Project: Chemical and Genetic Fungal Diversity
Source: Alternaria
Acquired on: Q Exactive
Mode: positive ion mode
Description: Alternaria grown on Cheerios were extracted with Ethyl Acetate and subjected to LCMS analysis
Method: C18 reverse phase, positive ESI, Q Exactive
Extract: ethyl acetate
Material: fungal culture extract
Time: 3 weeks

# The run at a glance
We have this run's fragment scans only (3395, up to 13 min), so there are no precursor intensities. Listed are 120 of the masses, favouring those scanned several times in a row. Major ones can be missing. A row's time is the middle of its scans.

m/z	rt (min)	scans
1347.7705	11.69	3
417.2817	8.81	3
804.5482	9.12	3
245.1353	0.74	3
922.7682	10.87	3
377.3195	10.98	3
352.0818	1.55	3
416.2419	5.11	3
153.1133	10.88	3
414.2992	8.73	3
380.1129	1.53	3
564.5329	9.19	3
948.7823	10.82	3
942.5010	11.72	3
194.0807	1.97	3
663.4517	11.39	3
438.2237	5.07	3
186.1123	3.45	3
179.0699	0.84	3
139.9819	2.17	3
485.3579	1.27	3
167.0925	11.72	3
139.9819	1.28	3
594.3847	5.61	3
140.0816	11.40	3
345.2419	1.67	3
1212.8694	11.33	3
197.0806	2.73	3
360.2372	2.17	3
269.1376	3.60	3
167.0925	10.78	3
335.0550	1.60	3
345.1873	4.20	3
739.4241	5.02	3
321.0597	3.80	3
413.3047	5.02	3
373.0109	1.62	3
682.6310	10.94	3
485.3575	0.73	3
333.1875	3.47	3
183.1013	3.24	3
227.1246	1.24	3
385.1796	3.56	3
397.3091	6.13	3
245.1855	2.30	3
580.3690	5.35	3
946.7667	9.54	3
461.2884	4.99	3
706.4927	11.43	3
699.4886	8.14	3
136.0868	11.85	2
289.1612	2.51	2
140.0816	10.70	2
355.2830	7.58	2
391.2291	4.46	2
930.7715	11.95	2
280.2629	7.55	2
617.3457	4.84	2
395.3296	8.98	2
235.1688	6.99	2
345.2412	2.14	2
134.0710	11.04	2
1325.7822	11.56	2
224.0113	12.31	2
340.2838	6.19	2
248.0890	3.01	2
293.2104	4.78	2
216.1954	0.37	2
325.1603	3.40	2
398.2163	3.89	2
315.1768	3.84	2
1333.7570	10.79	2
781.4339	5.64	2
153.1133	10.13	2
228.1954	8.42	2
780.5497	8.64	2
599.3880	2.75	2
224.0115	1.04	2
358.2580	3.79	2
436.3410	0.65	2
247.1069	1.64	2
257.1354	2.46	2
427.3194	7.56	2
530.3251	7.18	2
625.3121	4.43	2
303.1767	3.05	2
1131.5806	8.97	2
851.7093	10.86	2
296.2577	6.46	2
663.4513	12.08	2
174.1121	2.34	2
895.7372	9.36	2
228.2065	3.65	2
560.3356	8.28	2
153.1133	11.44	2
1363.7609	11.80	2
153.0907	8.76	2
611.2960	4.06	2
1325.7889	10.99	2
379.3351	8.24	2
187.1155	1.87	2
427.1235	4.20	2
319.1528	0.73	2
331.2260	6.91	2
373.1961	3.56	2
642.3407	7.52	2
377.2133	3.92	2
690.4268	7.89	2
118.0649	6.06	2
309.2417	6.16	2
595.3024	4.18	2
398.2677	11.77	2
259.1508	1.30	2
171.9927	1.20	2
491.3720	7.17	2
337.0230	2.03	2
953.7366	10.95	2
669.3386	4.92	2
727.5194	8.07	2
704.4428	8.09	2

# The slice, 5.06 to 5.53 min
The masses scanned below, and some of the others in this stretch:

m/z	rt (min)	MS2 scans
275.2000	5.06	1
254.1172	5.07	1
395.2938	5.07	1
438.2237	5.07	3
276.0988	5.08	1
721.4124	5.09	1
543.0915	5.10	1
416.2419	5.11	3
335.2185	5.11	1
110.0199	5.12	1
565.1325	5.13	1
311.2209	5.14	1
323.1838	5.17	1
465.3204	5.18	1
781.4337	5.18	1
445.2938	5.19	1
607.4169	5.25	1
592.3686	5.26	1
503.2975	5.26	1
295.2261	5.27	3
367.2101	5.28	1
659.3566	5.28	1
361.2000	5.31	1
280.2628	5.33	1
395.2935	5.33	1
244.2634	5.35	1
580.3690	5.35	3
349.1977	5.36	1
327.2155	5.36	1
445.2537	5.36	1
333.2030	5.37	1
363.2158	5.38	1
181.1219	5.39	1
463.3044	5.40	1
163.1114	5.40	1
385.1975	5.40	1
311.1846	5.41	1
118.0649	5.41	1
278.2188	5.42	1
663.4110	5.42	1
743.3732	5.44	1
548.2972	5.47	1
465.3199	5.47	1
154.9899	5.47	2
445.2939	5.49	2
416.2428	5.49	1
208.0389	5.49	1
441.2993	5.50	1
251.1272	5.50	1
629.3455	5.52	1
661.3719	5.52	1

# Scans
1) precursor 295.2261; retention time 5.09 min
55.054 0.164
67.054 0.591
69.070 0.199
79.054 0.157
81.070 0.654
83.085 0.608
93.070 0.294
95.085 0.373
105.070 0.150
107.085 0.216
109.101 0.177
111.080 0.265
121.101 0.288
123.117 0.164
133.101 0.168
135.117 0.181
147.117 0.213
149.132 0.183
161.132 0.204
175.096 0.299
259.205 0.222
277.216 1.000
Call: The ion is C18H31O3+. Confidence 1.00.
Peaks: 55.054: C4H7+; 67.054: C5H7+; 69.070: C5H9+; 79.054: C6H7+; 81.070: C6H9+; 83.085: C6H11+; 93.070: C7H9+; 95.085: C7H11+; 105.070: C8H9+; 107.085: C8H11+; 109.101: C8H13+; 111.080: C7H11O+; 121.101: C9H13+; 123.117: C9H15+; 133.101: C10H13+; 135.117: C10H15+; 147.117: C11H15+; 149.132: C11H17+; 161.132: C12H17+; 259.205: C18H27O+ (loss of 2 H2O); 277.216: C18H29O2+ (loss of H2O)

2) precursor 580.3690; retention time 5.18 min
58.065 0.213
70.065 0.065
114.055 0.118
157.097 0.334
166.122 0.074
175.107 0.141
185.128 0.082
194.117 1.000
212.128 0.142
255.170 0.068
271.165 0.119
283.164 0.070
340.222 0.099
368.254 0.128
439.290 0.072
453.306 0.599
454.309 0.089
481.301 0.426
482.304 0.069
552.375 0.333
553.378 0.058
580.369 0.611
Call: [M+H]+ of 3-L-Valinedestruxin B (C29H49N5O7); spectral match. CCC(C)C1NC(=O)C2CCCN2C(=O)C(CC(C)C)OC(=O)CCNC(=O)C(C)N(C)C(=O)C(C(C)C)NC1=O A positional isomer or stereoisomer could give the same spectrum.
Peaks: 58.065: C3H8N+; 70.065: C4H8N+; 114.055: C5H8NO2+; 157.097: C7H13N2O2+; 175.107: C7H15N2O3+; 185.128: C9H17N2O2+; 194.117: C11H16NO2+; 212.128: C11H18NO3+; 255.170: C13H23N2O3+; 271.165: C13H23N2O4+; 283.164: C14H23N2O4+; 340.222: C17H30N3O4+; 368.254: C19H34N3O4+; 453.306: C23H41N4O5+; 481.301: C24H41N4O6+ (loss of C5H9NO); 552.375: C28H50N5O6+ (loss of CO); 580.369: C29H50N5O7+ precursor

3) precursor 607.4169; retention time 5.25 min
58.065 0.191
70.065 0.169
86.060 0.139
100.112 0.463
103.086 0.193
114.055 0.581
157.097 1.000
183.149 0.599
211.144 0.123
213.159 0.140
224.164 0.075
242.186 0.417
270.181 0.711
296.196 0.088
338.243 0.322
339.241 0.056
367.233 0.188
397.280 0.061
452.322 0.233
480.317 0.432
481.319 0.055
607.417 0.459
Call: C31H55N6O6+; most likely C31H54N6O6 as [M+H]+. No structure assigned. Confidence 0.99.
Peaks: 58.065: C3H8N+; 70.065: C4H8N+; 86.060: C4H8NO+; 100.112: C6H14N+; 103.086: C4H11N2O+; 114.055: C5H8NO2+; 157.097: C7H13N2O2+; 183.149: C10H19N2O+; 211.144: C11H19N2O2+; 213.159: C11H21N2O2+; 224.164: C13H22NO2+; 242.186: C12H24N3O2+; 270.181: C13H24N3O3+; 296.196: C15H26N3O3+; 338.243: C18H32N3O3+; 339.241: C22H31N2O+; 367.233: C18H31N4O4+; 397.280: C20H37N4O4+; 452.322: C23H42N5O4+; 480.317: C24H42N5O5+; 607.417: C31H55N6O6+ precursor

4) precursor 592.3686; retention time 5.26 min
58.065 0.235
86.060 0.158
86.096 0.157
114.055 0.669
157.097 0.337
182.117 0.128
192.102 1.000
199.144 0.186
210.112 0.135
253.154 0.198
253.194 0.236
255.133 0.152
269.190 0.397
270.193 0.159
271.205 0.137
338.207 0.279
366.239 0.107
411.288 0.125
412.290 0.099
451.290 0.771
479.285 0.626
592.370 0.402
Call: [M+H]+ of C30H49N5O7; probably Destruxin A4, C=CCC1OC(=O)CCNC(=O)C(C)N(C)C(=O)C(C(C)CC)N(C)C(=O)C(C(C)CC)NC(=O)C2CCCN2C1=O or a near isomer. Confidence 0.83. Likely class: Peptidomimetics.
Peaks: 58.065: C3H8N+; 86.060: C4H8NO+; 86.096: C5H12N+; 114.055: C5H8NO2+; 157.097: C7H13N2O2+; 182.117: C10H16NO2+; 192.102: C11H14NO2+; 199.144: C10H19N2O2+; 210.112: C11H16NO3+; 253.154: C13H21N2O3+; 253.194: C19H25+; 255.133: C12H19N2O4+; 269.190: C19H25O+; 271.205: C19H27O+; 338.207: C17H28N3O4+; 366.239: C19H32N3O4+; 411.288: C27H39O3+; 412.290: C20H38N5O4+; 451.290: C23H39N4O5+; 479.285: C24H39N4O6+; 592.370: C30H50N5O7+ precursor

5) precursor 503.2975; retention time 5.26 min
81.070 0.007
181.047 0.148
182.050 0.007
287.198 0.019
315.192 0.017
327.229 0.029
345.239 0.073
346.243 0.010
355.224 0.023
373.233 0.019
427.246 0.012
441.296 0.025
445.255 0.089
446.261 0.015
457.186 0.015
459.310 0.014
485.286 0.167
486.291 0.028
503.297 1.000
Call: C27H44NaO7+; most likely C27H44O7 as [M+Na]+. No structure assigned. Confidence 0.98.
Peaks: 81.070: C6H9+; 181.047: C7H10NaO4+; 287.198: C17H28NaO2+; 315.192: C18H28NaO3+; 327.229: C20H32NaO2+; 345.239: C20H34NaO3+; 355.224: C21H32NaO3+; 441.296: C26H42NaO4+ (loss of CH2O3); 445.255: C24H38NaO6+ (loss of C3H6O); 485.286: C27H42NaO6+ (loss of H2O); 503.297: C27H44NaO7+ precursor
Ranked candidates for C27H44O7 [M+Na]+: CCC(O)C(C)C1OC1CC(C)C=CC=CC1OC(=O)CC(O)CCC(C)(O)C(O)C=CC1C (0.11); Acutiphycin, CCCCCC1CC=C(C)C(O)C(C)(C)C(=O)C(C)C=C(C)C2CC(O)CC(O)(CC(=O)O1)O2 (0.06); CCC(O)C(C)C1OC1CC(C)C=CC=C(C)C1CC=CC(O)C(C)(O)CCC(O)CC(=O)O1 (in silico) (0.03); none of these (0.80)

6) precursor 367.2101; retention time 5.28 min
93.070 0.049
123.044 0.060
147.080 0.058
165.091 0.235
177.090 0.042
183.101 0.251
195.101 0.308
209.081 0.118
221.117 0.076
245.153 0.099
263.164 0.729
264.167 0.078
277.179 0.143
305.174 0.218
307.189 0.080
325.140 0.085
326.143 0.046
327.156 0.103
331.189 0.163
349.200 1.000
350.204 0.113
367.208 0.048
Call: The ion is C20H31O6+. Confidence 0.97.
Peaks: 93.070: C7H9+; 123.044: C7H7O2+; 147.080: C10H11O+; 165.091: C10H13O2+; 183.101: C10H15O3+; 195.101: C11H15O3+; 209.081: C11H13O4+; 221.117: C13H17O3+; 245.153: C16H21O2+; 263.164: C16H23O3+; 277.179: C17H25O3+ (loss of C3H6O3); 305.174: C18H25O4+ (loss of C2H6O2); 331.189: C20H27O4+ (loss of 2 H2O); 349.200: C20H29O5+ (loss of H2O); 367.208: C20H31O6+ precursor

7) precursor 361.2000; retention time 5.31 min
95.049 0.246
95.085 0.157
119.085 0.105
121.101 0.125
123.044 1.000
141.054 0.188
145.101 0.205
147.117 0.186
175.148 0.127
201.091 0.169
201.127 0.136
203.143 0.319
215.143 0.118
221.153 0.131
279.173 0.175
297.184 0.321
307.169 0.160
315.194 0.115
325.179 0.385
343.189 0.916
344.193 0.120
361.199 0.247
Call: The ion is C21H29O5+. Confidence 1.00.
Peaks: 95.049: C6H7O+; 95.085: C7H11+; 119.085: C9H11+; 121.101: C9H13+; 123.044: C7H7O2+; 141.054: C7H9O3+; 145.101: C11H13+; 147.117: C11H15+; 175.148: C13H19+; 201.091: C13H13O2+; 201.127: C14H17O+; 203.143: C14H19O+; 215.143: C15H19O+; 221.153: C14H21O2+; 279.173: C20H23O+; 297.184: C20H25O2+ (loss of CH2O2 + H2O); 307.169: C21H23O2+ (loss of 3 H2O); 315.194: C20H27O3+ (loss of CH2O2); 325.179: C21H25O3+ (loss of 2 H2O); 343.189: C21H27O4+ (loss of H2O); 361.199: C21H29O5+ precursor

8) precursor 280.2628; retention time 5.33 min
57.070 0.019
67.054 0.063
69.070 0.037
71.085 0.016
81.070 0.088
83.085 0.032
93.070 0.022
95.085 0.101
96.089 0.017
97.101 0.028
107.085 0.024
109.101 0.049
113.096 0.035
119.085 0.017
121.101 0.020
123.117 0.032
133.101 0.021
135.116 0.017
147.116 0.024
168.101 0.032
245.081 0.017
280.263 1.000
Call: Tentatively the lipid FA 18:2 amide (C18H33NO, [M+H]+). Confidence 0.64.
Peaks: 57.070: C4H9+; 67.054: C5H7+; 69.070: C5H9+; 71.085: C5H11+; 81.070: C6H9+; 83.085: C6H11+; 93.070: C7H9+; 95.085: C7H11+; 97.101: C7H13+; 107.085: C8H11+; 109.101: C8H13+; 113.096: C7H13O+; 119.085: C9H11+; 121.101: C9H13+; 123.117: C9H15+; 133.101: C10H13+; 135.116: C10H15+; 147.116: C11H15+; 280.263: C18H34NO+ precursor

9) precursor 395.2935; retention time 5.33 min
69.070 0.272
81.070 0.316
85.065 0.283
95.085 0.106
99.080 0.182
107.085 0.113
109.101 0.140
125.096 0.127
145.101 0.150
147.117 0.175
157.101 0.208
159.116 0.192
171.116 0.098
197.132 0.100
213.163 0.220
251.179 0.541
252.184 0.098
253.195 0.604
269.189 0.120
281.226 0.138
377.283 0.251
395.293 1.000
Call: The ion is C27H39O2+. Confidence 1.00.
Peaks: 69.070: C5H9+; 81.070: C6H9+; 85.065: C5H9O+; 95.085: C7H11+; 99.080: C6H11O+; 107.085: C8H11+; 109.101: C8H13+; 125.096: C8H13O+; 145.101: C11H13+; 147.117: C11H15+; 157.101: C12H13+; 159.116: C12H15+; 171.116: C13H15+; 197.132: C15H17+; 213.163: C16H21+; 251.179: C19H23+; 253.195: C19H25+; 269.189: C19H25O+; 281.226: C21H29+; 377.283: C27H37O+ (loss of H2O); 395.293: C27H39O2+ precursor

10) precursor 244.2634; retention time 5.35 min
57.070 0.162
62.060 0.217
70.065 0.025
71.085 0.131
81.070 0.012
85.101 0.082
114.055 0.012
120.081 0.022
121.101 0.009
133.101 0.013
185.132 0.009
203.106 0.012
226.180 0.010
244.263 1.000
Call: C15H34NO+; most likely C15H33NO as [M+H]+. No structure assigned. Confidence 0.97.
Peaks: 57.070: C4H9+; 62.060: C2H8NO+; 70.065: C4H8N+; 71.085: C5H11+; 81.070: C6H9+; 85.101: C6H13+; 244.263: C15H34NO+ precursor
Ranked candidates for C15H33NO [M+H]+: 2-(tridecan-2-ylamino)ethanol, CCCCCCCCCCCC(C)NCCO (0.15); none of these (0.85)

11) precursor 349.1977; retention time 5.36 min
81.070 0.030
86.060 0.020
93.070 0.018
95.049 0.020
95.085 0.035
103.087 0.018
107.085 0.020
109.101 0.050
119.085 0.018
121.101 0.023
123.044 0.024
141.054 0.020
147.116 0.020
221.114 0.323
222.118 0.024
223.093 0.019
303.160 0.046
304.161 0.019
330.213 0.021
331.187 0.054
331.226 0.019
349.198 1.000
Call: C18H30NaO5+; most likely C18H30O5 as [M+Na]+. No structure assigned. This scan alone may not settle the call. Confidence 0.73.
Peaks: 81.070: C6H9+; 93.070: C7H9+; 95.049: C6H7O+; 95.085: C7H11+; 107.085: C8H11+; 109.101: C8H13+; 119.085: C9H11+; 121.101: C9H13+; 123.044: C7H7O2+; 141.054: C7H9O3+; 147.116: C11H15+; 221.114: C11H18NaO3+; 223.093: C10H16NaO4+; 331.187: C18H28NaO4+ (loss of H2O); 349.198: C18H30NaO5+ precursor

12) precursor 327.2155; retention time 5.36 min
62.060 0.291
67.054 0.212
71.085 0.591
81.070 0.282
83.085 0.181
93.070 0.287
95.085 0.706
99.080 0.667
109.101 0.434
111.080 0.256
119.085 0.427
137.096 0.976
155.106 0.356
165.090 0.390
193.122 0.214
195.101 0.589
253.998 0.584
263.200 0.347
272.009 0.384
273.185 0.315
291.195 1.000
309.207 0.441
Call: Appears at about the same time as scan 11, and together they fit one molecule, C18H30O5, as [M+Na]+ there and [M+H]+ here. That would make the ion C18H31O5+.
Peaks: 67.054: C5H7+; 71.085: C5H11+; 81.070: C6H9+; 83.085: C6H11+; 93.070: C7H9+; 95.085: C7H11+; 99.080: C6H11O+; 109.101: C8H13+; 111.080: C7H11O+; 119.085: C9H11+; 137.096: C9H13O+; 155.106: C9H15O2+; 165.090: C10H13O2+; 193.122: C12H17O2+; 195.101: C11H15O3+; 263.200: C17H27O2+ (loss of CH2O2 + H2O); 273.185: C18H25O2+ (loss of 3 H2O); 291.195: C18H27O3+ (loss of 2 H2O)

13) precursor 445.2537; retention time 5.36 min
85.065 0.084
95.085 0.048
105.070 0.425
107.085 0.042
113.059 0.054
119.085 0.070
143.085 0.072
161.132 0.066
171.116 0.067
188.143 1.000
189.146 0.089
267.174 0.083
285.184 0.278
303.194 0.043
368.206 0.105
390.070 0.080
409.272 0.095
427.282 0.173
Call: Formula candidates: C21H37N2O8+, score 0.39. Fragments with one fitting formula: 171.116 C13H15+, 161.132 C12H17+, 143.085 C11H11+, 119.085 C9H11+, 113.059 C6H9O2+, 105.070 C8H9+, 85.065 C5H9O+.

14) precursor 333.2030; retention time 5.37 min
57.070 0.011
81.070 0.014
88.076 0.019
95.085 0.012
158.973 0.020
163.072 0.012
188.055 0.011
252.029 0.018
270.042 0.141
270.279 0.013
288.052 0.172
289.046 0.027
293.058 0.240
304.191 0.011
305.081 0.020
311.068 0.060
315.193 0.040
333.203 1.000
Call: Tentative composition C18H30NaO4+.

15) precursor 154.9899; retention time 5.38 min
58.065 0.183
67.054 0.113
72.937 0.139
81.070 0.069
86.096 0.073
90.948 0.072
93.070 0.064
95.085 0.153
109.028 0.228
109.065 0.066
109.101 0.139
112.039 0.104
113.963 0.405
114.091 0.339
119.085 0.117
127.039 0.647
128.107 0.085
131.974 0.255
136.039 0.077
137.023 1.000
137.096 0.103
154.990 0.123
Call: Reads as iron adduct ion (FeC4H7N2O+). This scan alone may not settle the call. Confidence 0.91.

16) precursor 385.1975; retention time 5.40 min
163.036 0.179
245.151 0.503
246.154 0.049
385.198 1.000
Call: C21H30NaO5+; most likely C21H30O5 as [M+Na]+. No structure assigned. Confidence 0.72.
Peaks: 163.036: C7H8NaO3+; 245.151: C14H22NaO2+; 385.198: C21H30NaO5+ precursor
Ranked candidates for C21H30O5 [M+Na]+: Talarolutin A, CC1CC(=O)C2=C(O1)OC1(C)CCC3C(C)(C)C(O)CC(=O)C3(C)C1C2 (0.06); CC1CC(=O)C2=C(O1)OC1(C)CCC3(O)C(C)(C)CCC(=O)C3(C)C1C2 (0.04); none of these (0.90)

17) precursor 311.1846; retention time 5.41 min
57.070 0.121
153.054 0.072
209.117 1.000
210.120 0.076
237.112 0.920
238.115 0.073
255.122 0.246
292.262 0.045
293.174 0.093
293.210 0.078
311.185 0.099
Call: C17H27O5+; most likely C17H26O5 as [M+H]+. No structure assigned. Confidence 0.87.
Peaks: 57.070: C4H9+; 153.054: C8H9O3+; 209.117: C12H17O3+; 237.112: C13H17O4+ (loss of C4H10O); 255.122: C13H19O5+ (loss of C4H8); 293.174: C17H25O4+ (loss of H2O); 311.185: C17H27O5+ precursor

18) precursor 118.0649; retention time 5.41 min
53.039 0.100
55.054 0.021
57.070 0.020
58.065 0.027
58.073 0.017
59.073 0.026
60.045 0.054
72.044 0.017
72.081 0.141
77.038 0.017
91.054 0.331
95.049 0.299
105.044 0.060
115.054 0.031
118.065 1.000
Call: The ion is C8H8N+. This scan alone may not settle the call.

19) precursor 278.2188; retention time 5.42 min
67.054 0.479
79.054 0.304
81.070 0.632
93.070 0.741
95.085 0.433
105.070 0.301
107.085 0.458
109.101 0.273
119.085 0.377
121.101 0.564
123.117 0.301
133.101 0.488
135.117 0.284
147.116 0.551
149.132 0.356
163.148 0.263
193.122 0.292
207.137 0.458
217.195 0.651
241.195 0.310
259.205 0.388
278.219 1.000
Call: The ion is C18H29O2+. The selected precursor is its M+1 isotope peak. Confidence 0.97.

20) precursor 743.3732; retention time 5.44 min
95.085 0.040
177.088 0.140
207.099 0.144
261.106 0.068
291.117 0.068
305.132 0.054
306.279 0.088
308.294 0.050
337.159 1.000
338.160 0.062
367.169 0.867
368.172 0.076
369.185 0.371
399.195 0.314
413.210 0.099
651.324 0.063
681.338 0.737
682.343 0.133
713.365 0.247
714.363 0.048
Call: Tentative composition C42H56NaO10+. This scan alone may not settle the call. Confidence 0.64.
Peaks: 95.085: C7H11+; 177.088: C9H14NaO2+; 207.099: C10H16NaO3+; 291.117: C23H15+; 305.132: C24H17+; 337.159: C25H21O+; 367.169: C26H23O2+; 369.185: C26H25O2+; 399.195: C27H27O3+; 413.210: C28H29O3+; 681.338: C40H50NaO8+ (loss of C2H6O2); 713.365: C41H54NaO9+ (loss of CH2O)

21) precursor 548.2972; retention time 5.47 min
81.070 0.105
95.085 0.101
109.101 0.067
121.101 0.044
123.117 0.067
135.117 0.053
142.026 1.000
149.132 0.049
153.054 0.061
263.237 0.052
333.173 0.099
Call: Tentatively AKML D, CC1CCCC=CCCCCCCCCC(O)C(O)C2OC2C(OP(=O)(O)OCCN)CC=CC(=O)O1 (C26H46NO9P, [M+H]+). Confidence 0.67.
Peaks: 81.070: C6H9+; 95.085: C7H11+; 109.101: C8H13+; 121.101: C9H13+; 123.117: C9H15+; 135.117: C10H15+; 142.026: C2H9NO4P+; 149.132: C11H17+; 153.054: C8H9O3+; 263.237: C18H31O+
Ranked candidates for C26H46NO9P [M+H]+: AKML D, CC1CCCC=CCCCCCCCCC(O)C(O)C2OC2C(OP(=O)(O)OCCN)CC=CC(=O)O1 (0.67); none of these (0.33)

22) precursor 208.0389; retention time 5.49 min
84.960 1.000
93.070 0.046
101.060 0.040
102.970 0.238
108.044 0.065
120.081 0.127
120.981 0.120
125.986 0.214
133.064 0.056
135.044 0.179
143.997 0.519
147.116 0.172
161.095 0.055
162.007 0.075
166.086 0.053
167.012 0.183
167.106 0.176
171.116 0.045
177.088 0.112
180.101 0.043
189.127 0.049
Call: Reads as calcium adduct ion (CaC7H10N3O2+). This scan alone may not settle the call. Confidence 0.79.

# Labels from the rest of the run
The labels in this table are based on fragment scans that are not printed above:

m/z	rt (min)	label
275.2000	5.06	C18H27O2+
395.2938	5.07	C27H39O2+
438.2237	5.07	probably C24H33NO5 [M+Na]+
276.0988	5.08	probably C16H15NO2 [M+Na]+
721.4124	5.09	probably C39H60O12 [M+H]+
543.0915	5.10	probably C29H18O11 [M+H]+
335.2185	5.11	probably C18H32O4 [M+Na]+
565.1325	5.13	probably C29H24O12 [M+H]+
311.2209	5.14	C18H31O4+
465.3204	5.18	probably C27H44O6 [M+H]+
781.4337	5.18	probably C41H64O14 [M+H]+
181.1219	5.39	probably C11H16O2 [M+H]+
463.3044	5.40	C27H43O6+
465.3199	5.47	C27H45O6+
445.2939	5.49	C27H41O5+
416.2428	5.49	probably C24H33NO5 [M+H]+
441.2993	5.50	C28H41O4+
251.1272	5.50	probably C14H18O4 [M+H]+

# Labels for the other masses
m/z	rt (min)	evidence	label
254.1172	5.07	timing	probably [M+H]+ of the molecule that gives 276.0988 (C16H15NO2)
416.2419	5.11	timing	probably [M+H]+ of the molecule that gives 438.2237 (C24H33NO5)
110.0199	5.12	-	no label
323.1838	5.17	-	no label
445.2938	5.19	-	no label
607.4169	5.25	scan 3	probably C31H54N6O6 [M+H]+
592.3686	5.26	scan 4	likely Destruxin A4 or an isomer, C30H49N5O7 [M+H]+
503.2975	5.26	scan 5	probably C27H44O7 [M+Na]+
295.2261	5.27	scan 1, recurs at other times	C18H31O3+ (perhaps background, or a peak's tail)
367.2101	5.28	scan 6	C20H31O6+
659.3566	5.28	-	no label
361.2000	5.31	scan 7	C21H29O5+
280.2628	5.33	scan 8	tentatively FA 18:2 amide, C18H33NO [M+H]+
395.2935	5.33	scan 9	C27H39O2+
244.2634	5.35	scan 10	probably C15H33NO [M+H]+
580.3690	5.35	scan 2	putatively 3-L-Valinedestruxin B or an isomer, C29H49N5O7 [M+H]+
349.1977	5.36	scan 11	probably C18H30O5 [M+Na]+
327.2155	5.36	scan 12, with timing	probably [M+H]+ of the molecule that gives 349.1977 (C18H30O5)
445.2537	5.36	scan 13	no label
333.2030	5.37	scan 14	tentatively C18H30NaO4+
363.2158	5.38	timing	probably [M+H]+ of the molecule that gives 385.1975 (C21H30O5)
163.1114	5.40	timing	probably [M+H-H2O]+ of the molecule that gives 181.1219 (C11H16O2)
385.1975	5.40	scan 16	probably C21H30O5 [M+Na]+
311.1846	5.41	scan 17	probably C17H26O5 [M+H]+
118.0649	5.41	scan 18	probably C8H8N+
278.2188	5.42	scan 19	perhaps an isotope peak of C18H29O2+
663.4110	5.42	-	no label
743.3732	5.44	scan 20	tentatively C42H56NaO10+
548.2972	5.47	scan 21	tentatively AKML D, C26H46NO9P [M+H]+
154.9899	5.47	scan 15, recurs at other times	probably an iron adduct ion (perhaps background, or a peak's tail)
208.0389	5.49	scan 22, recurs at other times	probably a calcium adduct ion (perhaps background, or a peak's tail)
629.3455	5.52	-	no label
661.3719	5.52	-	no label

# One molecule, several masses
- At 5.07 min, 2 masses probably come from one molecule, C24H33NO5: 438.2237 [M+Na]+ and 416.2419 [M+H]+.
- At 5.08 min, 2 masses probably come from one molecule, C16H15NO2: 276.0988 [M+Na]+ and 254.1172 [M+H]+.
- At 5.36 min, 2 masses probably come from one molecule, C18H30O5: 349.1977 [M+Na]+ and 327.2155 [M+H]+.
- At 5.39 min, 2 masses probably come from one molecule, C11H16O2: 181.1219 [M+H]+ and 163.1114 [M+H-H2O]+.
- At 5.40 min, 2 masses probably come from one molecule, C21H30O5: 385.1975 [M+Na]+ and 363.2158 [M+H]+.